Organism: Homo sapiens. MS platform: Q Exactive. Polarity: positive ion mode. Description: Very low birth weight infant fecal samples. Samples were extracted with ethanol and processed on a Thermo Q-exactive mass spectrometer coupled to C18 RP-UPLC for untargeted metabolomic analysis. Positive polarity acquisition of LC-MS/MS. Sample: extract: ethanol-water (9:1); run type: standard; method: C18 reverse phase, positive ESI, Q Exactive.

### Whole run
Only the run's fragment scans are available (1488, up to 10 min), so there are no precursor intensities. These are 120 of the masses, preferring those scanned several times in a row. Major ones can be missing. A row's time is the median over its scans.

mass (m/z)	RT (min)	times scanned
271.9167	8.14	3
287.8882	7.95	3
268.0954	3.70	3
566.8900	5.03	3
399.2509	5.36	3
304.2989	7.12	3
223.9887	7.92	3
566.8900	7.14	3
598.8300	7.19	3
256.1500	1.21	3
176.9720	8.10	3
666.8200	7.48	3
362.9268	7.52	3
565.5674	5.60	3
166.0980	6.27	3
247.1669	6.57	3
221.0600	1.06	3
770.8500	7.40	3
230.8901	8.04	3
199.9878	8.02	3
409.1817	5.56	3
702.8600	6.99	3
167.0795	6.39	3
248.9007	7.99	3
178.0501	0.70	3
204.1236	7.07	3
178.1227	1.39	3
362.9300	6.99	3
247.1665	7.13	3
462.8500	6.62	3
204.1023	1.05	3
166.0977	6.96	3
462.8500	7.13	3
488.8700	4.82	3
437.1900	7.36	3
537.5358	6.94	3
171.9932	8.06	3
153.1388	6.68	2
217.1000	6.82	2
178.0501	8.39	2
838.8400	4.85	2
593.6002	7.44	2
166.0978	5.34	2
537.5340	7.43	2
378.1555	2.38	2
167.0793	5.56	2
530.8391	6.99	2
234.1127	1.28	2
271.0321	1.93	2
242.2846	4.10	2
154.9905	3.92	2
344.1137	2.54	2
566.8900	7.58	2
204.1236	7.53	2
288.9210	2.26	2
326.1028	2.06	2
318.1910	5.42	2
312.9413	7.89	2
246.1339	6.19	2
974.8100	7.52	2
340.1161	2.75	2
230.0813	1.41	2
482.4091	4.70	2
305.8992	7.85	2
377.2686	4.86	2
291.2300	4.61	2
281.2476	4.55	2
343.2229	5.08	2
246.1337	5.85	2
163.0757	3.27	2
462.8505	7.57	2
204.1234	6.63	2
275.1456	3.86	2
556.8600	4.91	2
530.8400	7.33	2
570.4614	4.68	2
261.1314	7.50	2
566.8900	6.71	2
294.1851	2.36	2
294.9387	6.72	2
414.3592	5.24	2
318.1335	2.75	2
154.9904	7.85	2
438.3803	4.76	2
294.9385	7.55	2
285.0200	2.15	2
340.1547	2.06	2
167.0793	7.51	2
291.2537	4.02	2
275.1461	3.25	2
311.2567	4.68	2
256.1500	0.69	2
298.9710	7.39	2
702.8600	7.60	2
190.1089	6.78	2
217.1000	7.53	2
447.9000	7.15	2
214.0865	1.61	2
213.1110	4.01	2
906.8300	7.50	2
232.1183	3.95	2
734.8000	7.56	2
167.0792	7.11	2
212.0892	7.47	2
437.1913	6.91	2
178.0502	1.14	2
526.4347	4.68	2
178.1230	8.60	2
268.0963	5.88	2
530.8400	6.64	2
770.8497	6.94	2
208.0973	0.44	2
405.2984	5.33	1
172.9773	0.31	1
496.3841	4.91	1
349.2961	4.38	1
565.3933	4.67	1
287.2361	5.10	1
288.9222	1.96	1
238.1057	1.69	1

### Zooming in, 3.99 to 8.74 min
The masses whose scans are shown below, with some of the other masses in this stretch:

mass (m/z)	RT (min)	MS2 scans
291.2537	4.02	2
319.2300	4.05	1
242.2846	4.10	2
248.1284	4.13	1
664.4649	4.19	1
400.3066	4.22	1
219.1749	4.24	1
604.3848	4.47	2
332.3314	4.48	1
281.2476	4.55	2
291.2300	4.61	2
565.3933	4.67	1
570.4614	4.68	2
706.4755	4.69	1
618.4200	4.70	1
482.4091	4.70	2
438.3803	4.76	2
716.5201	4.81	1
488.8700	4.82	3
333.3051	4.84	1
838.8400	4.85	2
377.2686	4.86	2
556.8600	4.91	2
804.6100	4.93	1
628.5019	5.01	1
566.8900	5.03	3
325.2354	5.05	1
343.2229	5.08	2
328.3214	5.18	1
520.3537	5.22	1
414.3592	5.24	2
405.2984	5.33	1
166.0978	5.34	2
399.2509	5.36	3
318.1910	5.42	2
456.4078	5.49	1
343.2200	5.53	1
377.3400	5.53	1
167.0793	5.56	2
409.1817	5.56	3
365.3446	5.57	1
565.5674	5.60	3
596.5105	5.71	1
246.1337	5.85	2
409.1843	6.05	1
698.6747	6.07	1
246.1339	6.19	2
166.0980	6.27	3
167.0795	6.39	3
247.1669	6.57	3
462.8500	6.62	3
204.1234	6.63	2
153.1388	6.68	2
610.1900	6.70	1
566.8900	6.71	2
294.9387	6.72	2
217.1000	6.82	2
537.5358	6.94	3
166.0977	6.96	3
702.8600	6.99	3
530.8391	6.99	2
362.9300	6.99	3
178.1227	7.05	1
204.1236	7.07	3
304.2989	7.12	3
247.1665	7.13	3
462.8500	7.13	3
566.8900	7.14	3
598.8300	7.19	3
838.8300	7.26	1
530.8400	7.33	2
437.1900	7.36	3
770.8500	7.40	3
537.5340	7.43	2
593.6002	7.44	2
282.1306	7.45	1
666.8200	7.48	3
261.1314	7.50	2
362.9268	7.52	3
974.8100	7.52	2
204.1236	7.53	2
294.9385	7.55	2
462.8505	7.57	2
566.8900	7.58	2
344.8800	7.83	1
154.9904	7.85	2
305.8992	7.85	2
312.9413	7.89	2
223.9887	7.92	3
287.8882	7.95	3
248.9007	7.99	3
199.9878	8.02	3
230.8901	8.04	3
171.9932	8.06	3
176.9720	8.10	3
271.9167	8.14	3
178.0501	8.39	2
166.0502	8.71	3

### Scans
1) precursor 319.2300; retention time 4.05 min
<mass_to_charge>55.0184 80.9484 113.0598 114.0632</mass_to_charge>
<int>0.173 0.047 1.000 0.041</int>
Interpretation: Ranked ion formulas (unconfirmed): C17H35O3S+, score 0.53. The first would be C17H34O3S as [M+H]+. Assuming C17H35O3S+: fragment formulas: 113.0598 C6H9O2+, 55.0184 C3H3O+. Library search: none.

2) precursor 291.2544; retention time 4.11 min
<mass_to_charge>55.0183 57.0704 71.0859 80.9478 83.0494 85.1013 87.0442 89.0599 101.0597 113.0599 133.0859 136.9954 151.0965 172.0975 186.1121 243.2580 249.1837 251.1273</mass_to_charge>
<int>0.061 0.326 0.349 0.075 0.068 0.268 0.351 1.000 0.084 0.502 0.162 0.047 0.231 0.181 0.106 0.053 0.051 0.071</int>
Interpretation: C16H35O4+; most likely C16H34O4 as [M+H]+. No structure assigned. Estimated probability 0.97.
Assigned peaks: 55.0183 C3H3O+; 57.0704 C4H9+; 71.0859 C5H11+; 83.0494 C5H7O+; 85.1013 C6H13+; 87.0442 C4H7O2+; 101.0597 C5H9O2+; 113.0599 C6H9O2+; 151.0965 C6H15O4+
Ranked candidates for C16H34O4 [M+H]+: 2-[2-(2-decoxyethoxy)ethoxy]ethanol, CCCCCCCCCCOCCOCCOCCO: 0.44; other: 0.56

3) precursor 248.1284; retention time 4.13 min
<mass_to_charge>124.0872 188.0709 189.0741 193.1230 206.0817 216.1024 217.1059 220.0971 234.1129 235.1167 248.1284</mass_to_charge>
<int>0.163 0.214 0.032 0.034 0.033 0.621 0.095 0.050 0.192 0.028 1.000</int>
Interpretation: C14H18NO3+; most likely C14H17NO3 as [M+H]+. No structure assigned. Estimated probability 0.90.
Assigned peaks: 188.0709 C11H10NO2+ (C3H8O lost); 193.1230 C12H17O2+ (C2HNO lost); 206.0817 C11H12NO3+ (C3H6 lost); 216.1024 C13H14NO2+ (CH4O lost); 220.0971 C12H14NO3+ (C2H4 lost); 234.1129 C13H16NO3+ (CH2 lost); 248.1284 C14H18NO3+ precursor

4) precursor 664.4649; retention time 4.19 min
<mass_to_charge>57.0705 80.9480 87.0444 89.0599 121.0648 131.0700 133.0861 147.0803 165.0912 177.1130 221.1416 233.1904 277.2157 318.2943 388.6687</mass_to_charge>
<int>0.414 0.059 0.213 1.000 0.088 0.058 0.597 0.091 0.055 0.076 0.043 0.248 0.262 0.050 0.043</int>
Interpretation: C34H66NO11+; most likely C34H62O11 as [M+NH4]+. No structure assigned. Estimated probability 0.97.
Assigned peaks: 57.0705 C4H9+; 87.0444 C4H7O2+; 89.0599 C4H9O2+; 121.0648 C8H9O+; 131.0700 C6H11O3+; 133.0861 C6H13O3+; 147.0803 C10H11O+; 165.0912 C10H13O2+; 177.1130 C8H17O4+; 233.1904 C16H25O+; 277.2157 C18H29O2+
Ranked candidates for C34H62O11 [M+NH4]+: Oxtoxynol-10, CC(C)(C)CC(C)(C)c1ccc(OCCOCCOCCOCCOCCOCCOCCOCCOCCOCCO)cc1: 0.48; CCCCCCCCc1ccc(OCCOCCOCCOCCOCCOCCOCCOCCOCCOCCO)cc1: 0.10; other: 0.42

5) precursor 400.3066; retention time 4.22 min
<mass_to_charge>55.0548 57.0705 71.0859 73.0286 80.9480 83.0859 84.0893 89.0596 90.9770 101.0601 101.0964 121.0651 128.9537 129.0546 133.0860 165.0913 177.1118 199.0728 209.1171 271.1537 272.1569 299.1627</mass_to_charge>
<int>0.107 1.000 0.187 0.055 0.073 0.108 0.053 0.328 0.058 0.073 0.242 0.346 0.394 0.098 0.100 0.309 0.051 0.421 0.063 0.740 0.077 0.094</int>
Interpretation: C22H42NO5+; most likely C22H38O5 as [M+NH4]+. No structure assigned. Estimated probability 0.99.
Assigned peaks: 55.0548 C4H7+; 57.0705 C4H9+; 71.0859 C5H11+; 73.0286 C3H5O2+; 83.0859 C6H11+; 101.0601 C5H9O2+; 101.0964 C6H13O+; 121.0651 C8H9O+; 129.0546 C6H9O3+; 165.0913 C10H13O2+; 209.1171 C12H17O3+; 271.1537 C14H23O5+
Ranked candidates for C22H38O5 [M+NH4]+: Triton X-45(n=4), CC(C)(C)CC(C)(C)c1ccc(OCCOCCOCCOCCO)cc1: 0.47; other: 0.53

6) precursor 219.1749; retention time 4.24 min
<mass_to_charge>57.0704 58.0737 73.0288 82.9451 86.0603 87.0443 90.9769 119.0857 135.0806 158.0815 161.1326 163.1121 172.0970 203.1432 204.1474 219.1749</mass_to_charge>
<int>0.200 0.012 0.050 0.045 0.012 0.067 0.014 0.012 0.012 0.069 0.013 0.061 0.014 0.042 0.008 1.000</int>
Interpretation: C15H23O+; most likely C15H22O as [M+H]+. No structure assigned. This scan alone may not settle the call. Estimated probability 0.80.
Assigned peaks: 57.0704 C4H9+; 119.0857 C9H11+; 135.0806 C9H11O+ (C6H12 lost); 161.1326 C12H17+ (C3H6O lost); 163.1121 C11H15O+ (C4H8 lost); 203.1432 C14H19O+ (CH4 lost); 219.1749 C15H23O+ precursor

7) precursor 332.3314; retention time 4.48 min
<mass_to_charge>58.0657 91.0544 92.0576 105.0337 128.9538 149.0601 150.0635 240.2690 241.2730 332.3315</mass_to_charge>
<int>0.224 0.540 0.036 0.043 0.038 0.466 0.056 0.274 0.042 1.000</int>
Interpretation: The ion is C23H42N+. Estimated probability 1.00.
Assigned peaks: 58.0657 C3H8N+; 91.0544 C7H7+; 240.2690 C16H34N+ (C7H8 lost); 332.3315 C23H42N+ precursor

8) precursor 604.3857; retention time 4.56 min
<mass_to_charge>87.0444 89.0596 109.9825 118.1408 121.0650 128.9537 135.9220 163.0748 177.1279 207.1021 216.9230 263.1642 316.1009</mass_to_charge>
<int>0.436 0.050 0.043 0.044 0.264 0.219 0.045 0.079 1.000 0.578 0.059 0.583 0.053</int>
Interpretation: Likely Cc1cc(CCC(=O)OCCOCCOCCOC(=O)CCc2cc(C)c(O)c(C(C)(C)C)c2)cc(C(C)(C)C)c1O (C34H50O8, [M+NH4]+). Estimated probability 0.83. Class: Benzene and substituted derivatives.
Assigned peaks: 87.0444 C4H7O2+; 121.0650 C8H9O+; 163.0748 C10H11O2+; 177.1279 C12H17O+ from *Cc1cc(C)c(O)c(C(C)(C)C)c1; 207.1021 C12H15O3+; 263.1642 C16H23O3+ from *CCOC(=O)CCc1cc(C)c(O)c(C(C)(C)C)c1
Ranked candidates for C34H50O8 [M+NH4]+: Cc1cc(CCC(=O)OCCOCCOCCOC(=O)CCc2cc(C)c(O)c(C(C)(C)C)c2)cc(C(C)(C)C)c1O: 0.83; other: 0.17

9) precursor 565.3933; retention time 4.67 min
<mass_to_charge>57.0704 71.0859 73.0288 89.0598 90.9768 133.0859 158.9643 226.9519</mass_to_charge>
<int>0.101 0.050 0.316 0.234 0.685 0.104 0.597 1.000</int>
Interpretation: Small ions: 89.0598 C4H9O2+, 73.0288 C3H5O2+, 71.0859 C5H11+, 57.0704 C4H9+. Commonly read as 89.0598 (polyethylene glycol unit), though other structures fit. No formula scored well. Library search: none.

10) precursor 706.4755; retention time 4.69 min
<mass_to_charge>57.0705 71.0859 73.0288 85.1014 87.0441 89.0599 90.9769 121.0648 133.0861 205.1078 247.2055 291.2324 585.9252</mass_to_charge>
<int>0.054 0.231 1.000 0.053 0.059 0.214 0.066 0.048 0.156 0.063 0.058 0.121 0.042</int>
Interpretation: C36H68NO12+; most likely C36H64O12 as [M+NH4]+. No structure assigned. Estimated probability 0.92.
Assigned peaks: 57.0705 C4H9+; 71.0859 C5H11+; 73.0288 C3H5O2+; 85.1014 C6H13+; 87.0441 C4H7O2+; 89.0599 C4H9O2+; 121.0648 C8H9O+; 133.0861 C6H13O3+; 205.1078 C9H17O5+; 247.2055 C17H27O+; 291.2324 C19H31O2+
Ranked candidates for C36H64O12 [M+NH4]+: CCCCCCCCCc1ccc(OCCOCCOCCOCCOCCOCCOCCOCCOCCOCCOC=O)cc1 (in silico): 0.15; CCCCCCCCCc1ccc(OCCOCCOCCOCCOCCOCCOCCOCCOCCOCC(=O)OC)cc1: 0.08; CCCCCCCCCc1ccc(OCCOCCOCCOCCOCCOCCOCCOCCOCCOCCC(=O)O)cc1: 0.07; other: 0.70

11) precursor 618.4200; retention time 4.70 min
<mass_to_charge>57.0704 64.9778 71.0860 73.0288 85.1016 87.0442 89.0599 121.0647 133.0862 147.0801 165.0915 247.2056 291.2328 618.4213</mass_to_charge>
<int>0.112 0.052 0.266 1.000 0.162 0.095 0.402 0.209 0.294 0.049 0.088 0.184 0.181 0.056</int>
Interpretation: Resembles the [M+NH4]+ spectrum of Nonoxynol-9 (CCCCCCCCCc1ccc(OCCOCCOCCOCCOCCOCCOCCOCCOCCO)cc1, m/z 634.4525); the precursor differs by -CH4. That gives C32H56O10 ([M+NH4]+). The scaffold is a hypothesis.
Assigned peaks: 57.0704 C4H9+; 71.0860 C5H11+; 73.0288 C3H5O2+; 85.1016 C6H13+; 87.0442 C4H7O2+; 89.0599 C4H9O2+; 121.0647 C8H9O+; 133.0862 C6H13O3+; 147.0801 C10H11O+; 165.0915 C10H13O2+; 247.2056 C17H27O+; 291.2328 C19H31O2+; 618.4213 C32H60NO10+ precursor

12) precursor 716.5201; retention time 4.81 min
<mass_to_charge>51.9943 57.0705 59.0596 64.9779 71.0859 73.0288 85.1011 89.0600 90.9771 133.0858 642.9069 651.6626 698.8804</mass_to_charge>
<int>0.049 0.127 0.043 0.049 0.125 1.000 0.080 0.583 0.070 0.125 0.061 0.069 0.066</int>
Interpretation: C35H74NO13+; most likely C35H70O13 as [M+NH4]+. No structure assigned. Estimated probability 0.96.
Assigned peaks: 57.0705 C4H9+; 71.0859 C5H11+; 73.0288 C3H5O2+; 85.1011 C6H13+; 89.0600 C4H9O2+; 133.0858 C6H13O3+
Ranked candidates for C35H70O13 [M+NH4]+: CCCCCCCCOCCOCCOCCOCCOCCOCCOCCOCCOCCOCCOCCC(=O)OC(C)(C)C: 0.08; CCCCCCCCCCCCOCCOCCOCCOCCOCCOCCOCCOCCOCCOCCOCCC(=O)O: 0.03; other: 0.89

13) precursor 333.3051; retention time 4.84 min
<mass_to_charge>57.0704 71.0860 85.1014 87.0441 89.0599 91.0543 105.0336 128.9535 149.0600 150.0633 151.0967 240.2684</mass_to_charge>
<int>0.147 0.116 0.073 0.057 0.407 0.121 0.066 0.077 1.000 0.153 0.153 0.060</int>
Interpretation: Small ions: 91.0543 C7H7+, 89.0599 C4H9O2+, 87.0441 C4H7O2+, 85.1014 C6H13+, 71.0860 C5H11+, 57.0704 C4H9+. Commonly read as 89.0599 (polyethylene glycol unit), though other structures fit. No formula scored well. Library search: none.

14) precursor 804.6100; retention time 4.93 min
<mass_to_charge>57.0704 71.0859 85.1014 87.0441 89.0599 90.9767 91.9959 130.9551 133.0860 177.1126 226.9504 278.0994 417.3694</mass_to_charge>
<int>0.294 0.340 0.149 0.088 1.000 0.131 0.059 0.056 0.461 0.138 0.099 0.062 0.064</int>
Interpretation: C40H86NO14+; most likely C40H82O14 as [M+NH4]+. No structure assigned. Estimated probability 0.93.
Assigned peaks: 57.0704 C4H9+; 71.0859 C5H11+; 85.1014 C6H13+; 87.0441 C4H7O2+; 89.0599 C4H9O2+; 133.0860 C6H13O3+; 177.1126 C8H17O4+
Ranked candidates for C40H82O14 [M+NH4]+: CCCCCCCCCCCCCCOCCOCCOCCOCCOCCOCCOCCOCCOCCOCCOCCOCCOCCO: 0.51; other: 0.49

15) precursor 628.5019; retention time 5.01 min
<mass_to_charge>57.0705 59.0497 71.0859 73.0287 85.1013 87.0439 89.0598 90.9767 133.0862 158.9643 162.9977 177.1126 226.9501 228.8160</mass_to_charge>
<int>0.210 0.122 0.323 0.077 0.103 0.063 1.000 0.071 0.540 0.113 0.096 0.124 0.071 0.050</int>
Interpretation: C32H70NO10+; most likely C32H66O10 as [M+NH4]+. No structure assigned. Estimated probability 0.94. Class: Organooxygen compounds.
Assigned peaks: 57.0705 C4H9+; 59.0497 C3H7O+; 71.0859 C5H11+; 73.0287 C3H5O2+; 85.1013 C6H13+; 87.0439 C4H7O2+; 89.0598 C4H9O2+; 133.0862 C6H13O3+; 177.1126 C8H17O4+
Ranked candidates for C32H66O10 [M+NH4]+: CCCCCCCCCCCCCCOCCOCCOCCOCCOCCOCCOCCOCCOCCO: 0.50; other: 0.50

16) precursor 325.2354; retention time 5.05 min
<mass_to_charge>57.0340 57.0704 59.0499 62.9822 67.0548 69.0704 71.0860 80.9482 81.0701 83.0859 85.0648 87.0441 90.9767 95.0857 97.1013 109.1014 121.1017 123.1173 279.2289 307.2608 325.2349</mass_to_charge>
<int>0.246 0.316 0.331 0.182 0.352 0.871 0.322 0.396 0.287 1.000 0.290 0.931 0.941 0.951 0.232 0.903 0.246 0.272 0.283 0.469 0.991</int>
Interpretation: Precursor loses CH2O2 to 279.2289. Small ions: 123.1173 C9H15+, 121.1017 C9H13+, 109.1014 C8H13+, 97.1013 C7H13+, 95.0857 C7H11+, 87.0441 C4H7O2+, 83.0859 C6H11+, 81.0701 C6H9+, 71.0860 C5H11+, 69.0704 C5H9+, 67.0548 C5H7+, 59.0499 C3H7O+, 57.0704 C4H9+, 57.0340 C3H5O+. No formula scored well. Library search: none.

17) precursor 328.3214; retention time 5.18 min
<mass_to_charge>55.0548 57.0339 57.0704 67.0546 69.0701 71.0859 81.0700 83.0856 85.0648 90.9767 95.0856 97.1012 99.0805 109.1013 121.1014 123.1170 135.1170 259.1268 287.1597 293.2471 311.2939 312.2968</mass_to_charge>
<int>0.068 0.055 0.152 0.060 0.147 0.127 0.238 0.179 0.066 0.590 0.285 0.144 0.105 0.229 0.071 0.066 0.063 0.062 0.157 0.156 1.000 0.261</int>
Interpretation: The ion is C20H42NO2+. Estimated probability 1.00.
Assigned peaks: 55.0548 C4H7+; 57.0339 C3H5O+; 57.0704 C4H9+; 67.0546 C5H7+; 69.0701 C5H9+; 71.0859 C5H11+; 81.0700 C6H9+; 83.0856 C6H11+; 85.0648 C5H9O+; 95.0856 C7H11+; 97.1012 C7H13+; 99.0805 C6H11O+; 109.1013 C8H13+; 121.1014 C9H13+; 123.1170 C9H15+; 135.1170 C10H15+; 311.2939 C20H39O2+ (NH3 lost)
Ranked candidates for C20H41NO2 [M+H]+: NAE 18:0, CCCCCCCCCCCCCCCCCC(=O)NCCO: 0.16; other: 0.84

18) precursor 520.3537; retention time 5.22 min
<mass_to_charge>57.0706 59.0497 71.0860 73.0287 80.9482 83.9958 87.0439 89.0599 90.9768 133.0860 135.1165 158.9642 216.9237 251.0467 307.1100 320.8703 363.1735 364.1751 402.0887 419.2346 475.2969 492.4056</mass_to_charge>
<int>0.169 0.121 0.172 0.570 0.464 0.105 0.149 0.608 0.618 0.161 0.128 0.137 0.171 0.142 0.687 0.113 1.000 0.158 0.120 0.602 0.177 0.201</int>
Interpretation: Precursor loses C2H7N to 475.2969. Small ions: 135.1165 C10H15+, 89.0599 C4H9O2+, 87.0439 C4H7O2+, 73.0287 C3H5O2+, 71.0860 C5H11+, 59.0497 C3H7O+, 57.0706 C4H9+. Commonly read as 89.0599 (polyethylene glycol unit), though other structures fit. No formula scored well. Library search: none.

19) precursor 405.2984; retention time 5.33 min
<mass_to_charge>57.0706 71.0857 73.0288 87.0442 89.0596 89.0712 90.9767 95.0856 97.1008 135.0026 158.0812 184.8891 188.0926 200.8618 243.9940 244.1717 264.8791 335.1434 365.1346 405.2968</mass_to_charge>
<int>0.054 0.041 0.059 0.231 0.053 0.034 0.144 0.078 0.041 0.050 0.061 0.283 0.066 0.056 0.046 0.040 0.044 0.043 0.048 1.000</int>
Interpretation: Small ions: 97.1008 C7H13+, 95.0856 C7H11+, 89.0712 C3H9N2O+, 89.0596 C4H9O2+, 87.0442 C4H7O2+, 73.0288 C3H5O2+, 71.0857 C5H11+, 57.0706 C4H9+. Commonly read as 89.0596 (polyethylene glycol unit), though other structures fit. No formula scored well. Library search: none.

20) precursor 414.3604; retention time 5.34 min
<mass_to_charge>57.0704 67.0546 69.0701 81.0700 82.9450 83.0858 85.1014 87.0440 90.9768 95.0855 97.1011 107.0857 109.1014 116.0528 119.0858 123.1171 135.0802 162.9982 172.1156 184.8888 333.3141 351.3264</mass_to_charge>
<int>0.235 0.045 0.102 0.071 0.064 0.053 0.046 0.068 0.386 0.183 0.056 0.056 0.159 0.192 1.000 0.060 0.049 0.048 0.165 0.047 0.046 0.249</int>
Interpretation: Small ions: 123.1171 C9H15+, 119.0858 C9H11+, 109.1014 C8H13+, 107.0857 C8H11+, 97.1011 C7H13+, 95.0855 C7H11+, 87.0440 C4H7O2+, 83.0858 C6H11+, 81.0700 C6H9+, 69.0701 C5H9+, 57.0704 C4H9+. No formula scored well. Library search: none.

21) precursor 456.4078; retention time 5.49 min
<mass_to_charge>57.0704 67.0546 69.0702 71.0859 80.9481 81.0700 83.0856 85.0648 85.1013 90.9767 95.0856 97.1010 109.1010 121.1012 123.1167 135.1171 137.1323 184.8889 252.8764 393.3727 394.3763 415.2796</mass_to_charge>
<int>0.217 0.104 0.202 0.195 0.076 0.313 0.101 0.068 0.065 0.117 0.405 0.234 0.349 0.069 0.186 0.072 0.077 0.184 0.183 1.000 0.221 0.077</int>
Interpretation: Small ions: 137.1323 C10H17+, 135.1171 C10H15+, 123.1167 C9H15+, 121.1012 C9H13+, 109.1010 C8H13+, 97.1010 C7H13+, 95.0856 C7H11+, 85.1013 C6H13+, 83.0856 C6H11+, 81.0700 C6H9+, 71.0859 C5H11+, 69.0702 C5H9+, 67.0546 C5H7+, 57.0704 C4H9+. Ranked ion formulas (unconfirmed): C27H54NO4+, score 0.22. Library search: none.

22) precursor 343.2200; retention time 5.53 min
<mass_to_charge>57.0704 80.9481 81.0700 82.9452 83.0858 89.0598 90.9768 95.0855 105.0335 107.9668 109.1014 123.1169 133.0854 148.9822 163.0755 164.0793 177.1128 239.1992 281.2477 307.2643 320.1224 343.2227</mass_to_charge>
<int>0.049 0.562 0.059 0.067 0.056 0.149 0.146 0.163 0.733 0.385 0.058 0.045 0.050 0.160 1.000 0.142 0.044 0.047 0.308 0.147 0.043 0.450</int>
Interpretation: Small ions: 109.1014 C8H13+, 95.0855 C7H11+, 89.0598 C4H9O2+, 83.0858 C6H11+, 81.0700 C6H9+. No formula scored well. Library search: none.

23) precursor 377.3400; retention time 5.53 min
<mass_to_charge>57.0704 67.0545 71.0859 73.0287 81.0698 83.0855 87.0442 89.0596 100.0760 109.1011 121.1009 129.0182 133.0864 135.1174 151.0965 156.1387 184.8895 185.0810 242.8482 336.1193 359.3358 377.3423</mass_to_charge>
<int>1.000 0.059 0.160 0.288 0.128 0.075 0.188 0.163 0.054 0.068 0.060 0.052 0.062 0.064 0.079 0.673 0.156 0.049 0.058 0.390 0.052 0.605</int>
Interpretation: Small ions: 135.1174 C10H15+, 121.1009 C9H13+, 109.1011 C8H13+, 89.0596 C4H9O2+, 87.0442 C4H7O2+, 83.0855 C6H11+, 81.0698 C6H9+, 73.0287 C3H5O2+, 71.0859 C5H11+, 67.0545 C5H7+, 57.0704 C4H9+. Commonly read as 89.0596 (polyethylene glycol unit), though other structures fit. No formula scored well. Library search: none.

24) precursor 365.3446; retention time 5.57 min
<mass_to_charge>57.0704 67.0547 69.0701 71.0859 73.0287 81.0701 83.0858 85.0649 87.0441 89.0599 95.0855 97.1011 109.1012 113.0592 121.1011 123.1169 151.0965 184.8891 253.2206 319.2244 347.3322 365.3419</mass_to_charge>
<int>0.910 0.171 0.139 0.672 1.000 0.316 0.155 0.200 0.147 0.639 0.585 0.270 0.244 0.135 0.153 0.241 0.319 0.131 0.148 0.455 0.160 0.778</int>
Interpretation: Small ions: 123.1169 C9H15+, 121.1011 C9H13+, 109.1012 C8H13+, 97.1011 C7H13+, 95.0855 C7H11+, 89.0599 C4H9O2+, 87.0441 C4H7O2+, 83.0858 C6H11+, 81.0701 C6H9+, 73.0287 C3H5O2+, 71.0859 C5H11+, 69.0701 C5H9+, 67.0547 C5H7+, 57.0704 C4H9+. Commonly read as 89.0599 (polyethylene glycol unit), though other structures fit. No formula scored well. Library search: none.

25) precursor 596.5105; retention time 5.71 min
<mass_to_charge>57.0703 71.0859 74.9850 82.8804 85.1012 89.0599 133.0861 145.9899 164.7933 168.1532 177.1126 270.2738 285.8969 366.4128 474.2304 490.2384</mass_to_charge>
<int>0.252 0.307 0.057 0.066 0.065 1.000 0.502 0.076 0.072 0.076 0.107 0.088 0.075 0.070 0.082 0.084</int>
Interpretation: C32H70NO8+; most likely C32H66O8 as [M+NH4]+. No structure assigned. Estimated probability 0.81.
Assigned peaks: 57.0703 C4H9+; 71.0859 C5H11+; 85.1012 C6H13+
Ranked candidates for C32H66O8 [M+NH4]+: CCCCCCCCCCCCCCCCCCOCCOCCOCCOCCOCCOCCOCCO: 0.49; other: 0.51

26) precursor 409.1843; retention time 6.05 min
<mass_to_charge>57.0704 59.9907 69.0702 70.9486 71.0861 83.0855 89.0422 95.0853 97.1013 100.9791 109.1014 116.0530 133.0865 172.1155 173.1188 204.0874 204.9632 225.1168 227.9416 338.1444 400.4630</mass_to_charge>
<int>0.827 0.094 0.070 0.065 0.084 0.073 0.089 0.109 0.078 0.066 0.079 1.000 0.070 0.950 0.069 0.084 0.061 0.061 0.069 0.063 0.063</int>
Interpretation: Small ions: 109.1014 C8H13+, 97.1013 C7H13+, 95.0853 C7H11+, 83.0855 C6H11+, 71.0861 C5H11+, 69.0702 C5H9+, 57.0704 C4H9+. No formula scored well. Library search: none.

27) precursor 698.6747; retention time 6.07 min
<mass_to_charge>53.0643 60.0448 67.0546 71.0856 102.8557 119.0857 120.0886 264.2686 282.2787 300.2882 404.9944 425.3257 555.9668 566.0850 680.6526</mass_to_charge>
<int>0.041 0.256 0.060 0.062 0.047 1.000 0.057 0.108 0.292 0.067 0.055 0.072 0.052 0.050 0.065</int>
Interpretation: Small ions: 119.0857 C9H11+, 71.0856 C5H11+, 67.0546 C5H7+, 60.0448 C2H6NO+. No formula scored well. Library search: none.

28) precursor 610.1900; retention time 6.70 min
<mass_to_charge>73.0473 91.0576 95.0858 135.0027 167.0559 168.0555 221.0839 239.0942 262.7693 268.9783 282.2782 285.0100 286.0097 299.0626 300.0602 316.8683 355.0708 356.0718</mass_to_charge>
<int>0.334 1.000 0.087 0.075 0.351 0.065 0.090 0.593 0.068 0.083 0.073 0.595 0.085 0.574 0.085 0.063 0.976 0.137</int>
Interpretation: Likely siloxane background ion. Estimated probability 0.95.

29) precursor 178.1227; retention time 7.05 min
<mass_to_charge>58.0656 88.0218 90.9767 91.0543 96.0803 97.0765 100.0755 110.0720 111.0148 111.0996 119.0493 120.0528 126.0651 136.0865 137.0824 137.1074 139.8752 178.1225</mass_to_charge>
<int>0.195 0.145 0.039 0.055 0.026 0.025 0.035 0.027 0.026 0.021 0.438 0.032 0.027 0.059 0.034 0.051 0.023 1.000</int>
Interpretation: The ion is C11H16NO+. This scan alone may not settle the call. Estimated probability 0.98.
Assigned peaks: 58.0656 C3H8N+; 91.0543 C7H7+ (C4H9NO lost); 96.0803 C6H10N+ (C5H6O lost); 100.0755 C5H10NO+ (C6H6 lost); 119.0493 C8H7O+ (C3H9N lost); 178.1225 C11H16NO+ precursor
Ranked candidates for C11H16NO [M]+: trimethyl(phenacyl)azanium, C[N+](C)(C)CC(=O)c1ccccc1: 0.41; (4-formylphenyl)methyl-trimethylazanium, C[N+](C)(C)Cc1ccc(C=O)cc1: 0.06; trimethyl-(2-oxo-1-phenylethyl)azanium, C[N+](C)(C)C(C=O)c1ccccc1: 0.04; other: 0.49

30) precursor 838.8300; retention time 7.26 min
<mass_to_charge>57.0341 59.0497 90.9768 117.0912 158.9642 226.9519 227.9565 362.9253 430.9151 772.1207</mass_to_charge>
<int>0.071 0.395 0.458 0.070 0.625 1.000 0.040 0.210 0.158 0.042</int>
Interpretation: Small ions: 59.0497 C3H7O+, 57.0341 C3H5O+. No formula scored well. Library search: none.

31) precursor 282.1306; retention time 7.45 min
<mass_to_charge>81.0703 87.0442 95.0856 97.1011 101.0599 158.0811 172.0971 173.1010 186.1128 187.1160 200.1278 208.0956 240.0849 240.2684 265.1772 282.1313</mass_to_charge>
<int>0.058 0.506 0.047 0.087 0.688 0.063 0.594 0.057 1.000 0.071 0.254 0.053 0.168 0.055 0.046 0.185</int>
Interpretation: Precursor loses C3H6 to 240.0849. Small ions: 97.1011 C7H13+, 87.0442 C4H7O2+, 81.0703 C6H9+. No formula scored well. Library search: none.

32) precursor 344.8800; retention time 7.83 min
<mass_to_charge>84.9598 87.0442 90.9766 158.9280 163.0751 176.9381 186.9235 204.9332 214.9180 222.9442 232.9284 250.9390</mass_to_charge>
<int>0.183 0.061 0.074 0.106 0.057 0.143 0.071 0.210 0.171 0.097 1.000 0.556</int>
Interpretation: Likely inorganic or metal-containing ion. Estimated probability 0.80.

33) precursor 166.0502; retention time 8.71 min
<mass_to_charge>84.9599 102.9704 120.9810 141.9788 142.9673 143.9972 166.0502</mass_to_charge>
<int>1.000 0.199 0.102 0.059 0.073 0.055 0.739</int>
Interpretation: Likely calcium adduct ion: CaC2H12N3O3+. Estimated probability 0.59.

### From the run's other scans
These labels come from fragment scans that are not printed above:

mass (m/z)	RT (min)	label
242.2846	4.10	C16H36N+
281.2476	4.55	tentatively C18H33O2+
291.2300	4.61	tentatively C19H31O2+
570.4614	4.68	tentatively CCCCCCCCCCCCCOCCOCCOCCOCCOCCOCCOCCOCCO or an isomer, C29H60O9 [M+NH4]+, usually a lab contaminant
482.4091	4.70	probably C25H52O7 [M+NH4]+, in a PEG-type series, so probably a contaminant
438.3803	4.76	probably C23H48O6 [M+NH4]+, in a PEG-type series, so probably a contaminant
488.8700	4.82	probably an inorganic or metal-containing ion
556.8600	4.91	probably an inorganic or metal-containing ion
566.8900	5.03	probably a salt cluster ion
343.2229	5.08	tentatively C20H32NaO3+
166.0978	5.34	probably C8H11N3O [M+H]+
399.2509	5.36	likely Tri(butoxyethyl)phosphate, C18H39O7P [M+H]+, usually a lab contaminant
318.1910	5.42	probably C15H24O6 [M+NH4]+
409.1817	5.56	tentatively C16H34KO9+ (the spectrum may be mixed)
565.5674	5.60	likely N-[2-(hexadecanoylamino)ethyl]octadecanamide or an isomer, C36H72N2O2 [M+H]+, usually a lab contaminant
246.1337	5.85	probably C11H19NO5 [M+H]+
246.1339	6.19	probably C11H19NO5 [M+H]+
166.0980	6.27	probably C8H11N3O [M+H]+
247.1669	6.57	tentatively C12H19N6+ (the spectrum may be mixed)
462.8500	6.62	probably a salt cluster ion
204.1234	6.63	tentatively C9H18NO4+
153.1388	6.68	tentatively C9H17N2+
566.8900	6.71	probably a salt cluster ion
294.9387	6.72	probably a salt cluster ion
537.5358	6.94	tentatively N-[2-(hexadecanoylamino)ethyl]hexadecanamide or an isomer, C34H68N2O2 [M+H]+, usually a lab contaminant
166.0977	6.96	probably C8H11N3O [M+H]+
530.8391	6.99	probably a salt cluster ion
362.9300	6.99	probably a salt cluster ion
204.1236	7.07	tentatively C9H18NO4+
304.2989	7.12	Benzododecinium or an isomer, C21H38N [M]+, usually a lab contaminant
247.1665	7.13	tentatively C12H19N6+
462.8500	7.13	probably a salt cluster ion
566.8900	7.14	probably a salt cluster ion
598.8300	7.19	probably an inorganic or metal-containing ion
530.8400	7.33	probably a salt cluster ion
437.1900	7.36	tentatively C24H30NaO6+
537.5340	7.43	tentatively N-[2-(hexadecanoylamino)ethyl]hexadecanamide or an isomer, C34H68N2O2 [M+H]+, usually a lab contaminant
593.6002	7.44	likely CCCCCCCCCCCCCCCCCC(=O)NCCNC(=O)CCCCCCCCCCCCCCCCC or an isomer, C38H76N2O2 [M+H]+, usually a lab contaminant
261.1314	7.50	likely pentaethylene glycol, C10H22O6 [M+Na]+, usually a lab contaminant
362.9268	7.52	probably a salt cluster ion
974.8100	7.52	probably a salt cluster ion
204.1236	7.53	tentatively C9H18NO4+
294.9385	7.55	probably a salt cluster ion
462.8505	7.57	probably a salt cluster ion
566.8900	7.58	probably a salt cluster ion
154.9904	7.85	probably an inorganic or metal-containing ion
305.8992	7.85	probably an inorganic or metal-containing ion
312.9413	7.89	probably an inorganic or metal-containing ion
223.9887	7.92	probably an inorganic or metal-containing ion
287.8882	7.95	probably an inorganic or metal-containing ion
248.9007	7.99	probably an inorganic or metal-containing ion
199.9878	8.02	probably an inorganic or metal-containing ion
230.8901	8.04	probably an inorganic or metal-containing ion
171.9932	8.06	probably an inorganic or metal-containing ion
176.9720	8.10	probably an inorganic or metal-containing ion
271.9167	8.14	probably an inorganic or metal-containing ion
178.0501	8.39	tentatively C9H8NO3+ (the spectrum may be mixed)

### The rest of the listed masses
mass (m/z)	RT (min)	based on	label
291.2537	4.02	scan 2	probably C16H34O4 [M+H]+
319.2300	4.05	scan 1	no label
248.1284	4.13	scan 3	probably C14H17NO3 [M+H]+
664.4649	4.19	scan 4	probably C34H62O11 [M+NH4]+, in a PEG-type series, so probably a contaminant
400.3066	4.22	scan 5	probably C22H38O5 [M+NH4]+
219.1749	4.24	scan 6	probably C15H22O [M+H]+
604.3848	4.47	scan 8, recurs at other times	likely Cc1cc(CCC(=O)OCCOCCOCCOC(=O)CCc2cc(C)c(O)c(C(C)(C)C)c2)cc(C(C)(C)C)c1O, C34H50O8 [M+NH4]+, usually a lab contaminant (perhaps background, or a peak's tail)
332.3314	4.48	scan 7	C23H42N+
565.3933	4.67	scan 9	no label
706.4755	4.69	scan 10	probably C36H64O12 [M+NH4]+, in a PEG-type series, so probably a contaminant
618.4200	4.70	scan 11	probably C32H56O10 [M+NH4]+, in a PEG-type series, so probably a contaminant
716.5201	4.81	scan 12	probably C35H70O13 [M+NH4]+
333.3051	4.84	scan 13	no label
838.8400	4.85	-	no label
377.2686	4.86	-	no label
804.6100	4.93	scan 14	probably C40H82O14 [M+NH4]+
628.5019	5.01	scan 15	probably C32H66O10 [M+NH4]+
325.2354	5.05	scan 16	no label
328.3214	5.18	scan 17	C20H42NO2+
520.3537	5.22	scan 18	no label
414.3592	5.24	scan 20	no label
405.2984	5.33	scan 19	no label
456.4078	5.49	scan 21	no label
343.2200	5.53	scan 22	no label
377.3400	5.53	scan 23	no label
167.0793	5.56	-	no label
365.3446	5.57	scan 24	no label
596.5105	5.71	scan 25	probably C32H66O8 [M+NH4]+
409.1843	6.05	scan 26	no label
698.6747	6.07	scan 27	no label
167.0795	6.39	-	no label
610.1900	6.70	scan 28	probably a siloxane background ion
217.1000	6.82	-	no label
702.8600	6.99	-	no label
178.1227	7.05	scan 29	probably C11H16NO+
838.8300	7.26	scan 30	no label
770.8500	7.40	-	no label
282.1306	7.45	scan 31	no label
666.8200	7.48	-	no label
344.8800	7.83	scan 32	probably an inorganic or metal-containing ion
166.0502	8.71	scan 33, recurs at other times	probably a calcium adduct ion (perhaps background, or a peak's tail)